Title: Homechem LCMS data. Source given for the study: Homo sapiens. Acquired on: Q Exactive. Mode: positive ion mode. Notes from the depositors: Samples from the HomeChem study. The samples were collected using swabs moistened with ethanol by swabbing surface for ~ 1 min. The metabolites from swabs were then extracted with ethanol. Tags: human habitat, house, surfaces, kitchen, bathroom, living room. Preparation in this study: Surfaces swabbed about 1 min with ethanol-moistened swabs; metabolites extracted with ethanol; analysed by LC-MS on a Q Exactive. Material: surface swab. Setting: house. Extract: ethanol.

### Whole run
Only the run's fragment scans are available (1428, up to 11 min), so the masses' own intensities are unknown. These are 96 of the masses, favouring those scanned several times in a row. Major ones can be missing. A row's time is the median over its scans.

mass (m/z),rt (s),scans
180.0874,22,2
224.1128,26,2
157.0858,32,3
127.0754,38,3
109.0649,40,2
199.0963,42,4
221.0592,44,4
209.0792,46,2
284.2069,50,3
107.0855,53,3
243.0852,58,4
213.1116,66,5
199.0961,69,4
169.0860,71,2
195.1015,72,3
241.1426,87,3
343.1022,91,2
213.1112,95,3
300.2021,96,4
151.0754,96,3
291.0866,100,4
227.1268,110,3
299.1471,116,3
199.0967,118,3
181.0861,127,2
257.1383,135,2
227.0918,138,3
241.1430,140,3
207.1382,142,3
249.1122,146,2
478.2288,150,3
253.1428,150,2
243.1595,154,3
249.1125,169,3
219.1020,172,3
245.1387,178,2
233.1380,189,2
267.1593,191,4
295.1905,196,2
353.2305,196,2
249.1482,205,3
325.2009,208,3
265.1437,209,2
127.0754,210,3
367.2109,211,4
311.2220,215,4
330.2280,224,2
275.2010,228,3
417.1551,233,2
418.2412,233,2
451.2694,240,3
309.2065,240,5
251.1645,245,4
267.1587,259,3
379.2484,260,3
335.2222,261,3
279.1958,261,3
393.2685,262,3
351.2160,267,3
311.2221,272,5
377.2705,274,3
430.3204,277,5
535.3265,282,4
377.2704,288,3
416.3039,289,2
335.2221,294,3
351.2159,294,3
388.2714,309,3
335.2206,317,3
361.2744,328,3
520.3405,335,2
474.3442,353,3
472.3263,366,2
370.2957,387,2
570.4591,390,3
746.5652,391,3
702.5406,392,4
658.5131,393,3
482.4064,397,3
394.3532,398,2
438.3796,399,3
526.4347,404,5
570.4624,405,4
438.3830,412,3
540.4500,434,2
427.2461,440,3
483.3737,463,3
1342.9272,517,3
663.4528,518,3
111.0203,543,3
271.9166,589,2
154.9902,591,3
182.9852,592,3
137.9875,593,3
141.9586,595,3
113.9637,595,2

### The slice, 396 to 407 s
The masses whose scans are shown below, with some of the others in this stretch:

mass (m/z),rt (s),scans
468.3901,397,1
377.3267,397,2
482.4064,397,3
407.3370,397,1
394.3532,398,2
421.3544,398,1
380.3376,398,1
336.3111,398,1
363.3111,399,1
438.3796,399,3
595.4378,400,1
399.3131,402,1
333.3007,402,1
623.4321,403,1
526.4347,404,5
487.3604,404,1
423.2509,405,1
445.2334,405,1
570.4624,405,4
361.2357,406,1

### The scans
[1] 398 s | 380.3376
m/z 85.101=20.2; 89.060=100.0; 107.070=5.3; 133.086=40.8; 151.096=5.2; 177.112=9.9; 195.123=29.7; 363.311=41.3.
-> Likely 3,6,9,12-Tetraoxatetracosan-1-ol, CCCCCCCCCCCCOCCOCCOCCOCCO or a close isomer (C20H42O5, [M+NH4]+). Likely class: Organooxygen compounds.
Fragment ions: 363.311: C20H43O5+ | 195.123: C8H19O5+ | 151.096: C6H15O4+ | 107.070: C4H11O3+ | 85.101: C6H13+

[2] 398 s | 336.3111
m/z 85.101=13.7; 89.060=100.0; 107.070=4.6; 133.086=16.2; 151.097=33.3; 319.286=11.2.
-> Likely Triethylene Glycol Monododecyl Ether, CCCCCCCCCCCCOCCOCCOCCO or a close isomer (C18H38O4, [M+NH4]+). Likely class: Organooxygen compounds.
Fragment ions: 319.286: C18H39O4+ | 151.097: C6H15O4+ | 107.070: C4H11O3+ | 85.101: C6H13+

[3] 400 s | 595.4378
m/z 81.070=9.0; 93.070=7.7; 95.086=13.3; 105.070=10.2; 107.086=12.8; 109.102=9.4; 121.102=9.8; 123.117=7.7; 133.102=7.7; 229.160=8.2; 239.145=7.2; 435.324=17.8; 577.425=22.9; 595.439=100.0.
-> Tentative composition C38H59O5+. A better scan would help confirm this.
Fragment ions: 595.439: C38H59O5+ (precursor) | 577.425: C38H57O4+ | 435.324: C30H43O2+ | 229.160: C16H21O+ | 133.102: C10H13+ | 123.117: C9H15+ | 121.102: C9H13+ | 109.102: C8H13+ | 107.086: C8H11+ | 105.070: C8H9+ | 95.086: C7H11+ | 93.070: C7H9+ | 81.070: C6H9+

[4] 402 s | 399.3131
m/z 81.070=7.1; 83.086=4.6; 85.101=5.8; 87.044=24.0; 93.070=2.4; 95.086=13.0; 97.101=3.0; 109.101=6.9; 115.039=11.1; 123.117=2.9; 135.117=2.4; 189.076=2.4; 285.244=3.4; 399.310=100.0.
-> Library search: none. No formula scored well. Small ions: 135.117 C10H15+, 123.117 C9H15+, 115.039 C5H7O3+, 109.101 C8H13+, 97.101 C7H13+, 95.086 C7H11+, 93.070 C7H9+, 87.044 C4H7O2+, 85.101 C6H13+, 83.086 C6H11+, 81.070 C6H9+.

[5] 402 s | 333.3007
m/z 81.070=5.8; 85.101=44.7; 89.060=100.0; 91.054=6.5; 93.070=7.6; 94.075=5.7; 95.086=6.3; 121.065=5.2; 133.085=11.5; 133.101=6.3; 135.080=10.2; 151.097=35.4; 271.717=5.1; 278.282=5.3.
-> Tentatively 2-[2-(2-tridecoxyethoxy)ethoxy]ethanol, CCCCCCCCCCCCCOCCOCCOCCO or a related isomer (C19H40O4, [M+H]+). Likely class: Organooxygen compounds.
Fragment ions: 151.097: C6H15O4+ | 133.101: C10H13+ | 95.086: C7H11+ | 93.070: C7H9+ | 91.054: C7H7+ | 85.101: C6H13+ | 81.070: C6H9+

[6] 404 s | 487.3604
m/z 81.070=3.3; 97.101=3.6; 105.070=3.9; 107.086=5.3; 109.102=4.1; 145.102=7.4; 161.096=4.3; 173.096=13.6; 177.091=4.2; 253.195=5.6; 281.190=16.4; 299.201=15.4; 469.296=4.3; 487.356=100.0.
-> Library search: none. Formula candidates: C31H51O2S+, score 0.21. Small ions: 145.102 C11H13+, 109.102 C8H13+, 107.086 C8H11+, 105.070 C8H9+, 97.101 C7H13+, 81.070 C6H9+.

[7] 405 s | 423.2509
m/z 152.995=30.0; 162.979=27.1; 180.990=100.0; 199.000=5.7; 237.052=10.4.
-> Tentatively dibutyl 2-dibutoxyphosphorylbutanedioate, CCCCOC(=O)CC(C(=O)OCCCC)P(=O)(OCCCC)OCCCC (C20H39O7P, [M+H]+). Likely class: Organic phosphonic acids and derivatives.
Structure candidates for C20H39O7P [M+H]+, most likely first: dibutyl 2-dibutoxyphosphorylbutanedioate, CCCCOC(=O)CC(C(=O)OCCCC)P(=O)(OCCCC)OCCCC: 63% | something else: 37%
Fragment ions: 237.052: C8H14O6P+ | 199.000: C4H8O7P+ | 180.990: C4H6O6P+ | 162.979: C4H4O5P+ | 152.995: C3H6O5P+

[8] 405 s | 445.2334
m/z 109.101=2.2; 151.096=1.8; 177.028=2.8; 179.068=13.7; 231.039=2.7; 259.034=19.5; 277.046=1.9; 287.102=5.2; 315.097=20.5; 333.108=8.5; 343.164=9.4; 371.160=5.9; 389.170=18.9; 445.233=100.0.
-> Appears at about the same time as scan 7, and together they fit one molecule, C20H39O7P, as [M+H]+ there and [M+Na]+ here. Tentatively dibutyl 2-dibutoxyphosphorylbutanedioate, CCCCOC(=O)CC(C(=O)OCCCC)P(=O)(OCCCC)OCCCC (C20H39O7P, [M+Na]+). Likely class: Organic phosphonic acids and derivatives.
Structure candidates for C20H39O7P [M+Na]+, most likely first: dibutyl 2-dibutoxyphosphorylbutanedioate, CCCCOC(=O)CC(C(=O)OCCCC)P(=O)(OCCCC)OCCCC: 53% | CC(C)COC(=O)CC(C(=O)OCC(C)C)P(=O)(OCC(C)C)OCC(C)C (in silico): 6% | something else: 41%
Fragment ions: 445.233: C20H39NaO7P+ (precursor) | 389.170: C16H31NaO7P+ | 371.160: C16H29NaO6P+ | 343.164: C15H29NaO5P+ | 333.108: C12H23NaO7P+ | 315.097: C12H21NaO6P+ | 287.102: C11H21NaO5P+ | 277.046: C8H15NaO7P+ | 259.034: C8H13NaO6P+ | 231.039: C7H13NaO5P+ | 179.068: C8H12NaO3+ | 177.028: C4H11NaO4P+ | 151.096: C6H15O4+ | 109.101: C8H13+

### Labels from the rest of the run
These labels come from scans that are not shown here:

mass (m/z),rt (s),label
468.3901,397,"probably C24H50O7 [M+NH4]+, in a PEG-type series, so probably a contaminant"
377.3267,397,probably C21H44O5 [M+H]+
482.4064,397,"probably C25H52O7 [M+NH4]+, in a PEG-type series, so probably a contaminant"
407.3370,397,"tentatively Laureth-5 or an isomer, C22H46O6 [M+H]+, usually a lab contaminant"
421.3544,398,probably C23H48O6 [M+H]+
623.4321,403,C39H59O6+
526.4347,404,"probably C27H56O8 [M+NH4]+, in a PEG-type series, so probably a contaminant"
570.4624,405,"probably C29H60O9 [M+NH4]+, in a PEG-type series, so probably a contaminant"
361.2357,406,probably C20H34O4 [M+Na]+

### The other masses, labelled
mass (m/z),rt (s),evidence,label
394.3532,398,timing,probably [M+NH4]+ of the molecule that gives 377.3267 (C21H44O5)
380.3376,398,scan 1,"likely 3,6,9,12-Tetraoxatetracosan-1-ol or an isomer, C20H42O5 [M+NH4]+, usually a lab contaminant"
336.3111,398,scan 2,"likely Triethylene Glycol Monododecyl Ether or an isomer, C18H38O4 [M+NH4]+, usually a lab contaminant"
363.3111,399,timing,"probably [M+H]+ of the molecule that gives 380.3376 (likely 3,6,9,12-Tetraoxatetracosan-1-ol or an isomer), usually a lab contaminant"
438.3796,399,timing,probably [M+NH4]+ of the molecule that gives 421.3544 (C23H48O6)
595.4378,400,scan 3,tentatively C38H59O5+
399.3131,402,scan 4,not assigned
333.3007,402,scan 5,"tentatively 2-[2-(2-tridecoxyethoxy)ethoxy]ethanol or an isomer, C19H40O4 [M+H]+, usually a lab contaminant"
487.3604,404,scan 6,not assigned
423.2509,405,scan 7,"tentatively dibutyl 2-dibutoxyphosphorylbutanedioate, C20H39O7P [M+H]+, usually a lab contaminant"
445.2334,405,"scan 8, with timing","probably [M+Na]+ of the molecule that gives 423.2509 (tentatively dibutyl 2-dibutoxyphosphorylbutanedioate), usually a lab contaminant"

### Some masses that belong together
- At 397 s, 2 masses probably come from one molecule, C21H44O5: 377.3267 [M+H]+ and 394.3532 [M+NH4]+.
- At 398 s, 2 masses probably come from one molecule, C23H48O6: 421.3544 [M+H]+ and 438.3796 [M+NH4]+.
- At 398 s, 2 masses probably come from one molecule, likely 3,6,9,12-Tetraoxatetracosan-1-ol or an isomer (C20H42O5), usually a lab contaminant: 380.3376 [M+NH4]+ and 363.3111 [M+H]+.
- At 405 s, 2 masses probably come from one molecule, tentatively dibutyl 2-dibutoxyphosphorylbutanedioate (C20H39O7P), usually a lab contaminant: 423.2509 [M+H]+ and 445.2334 [M+Na]+.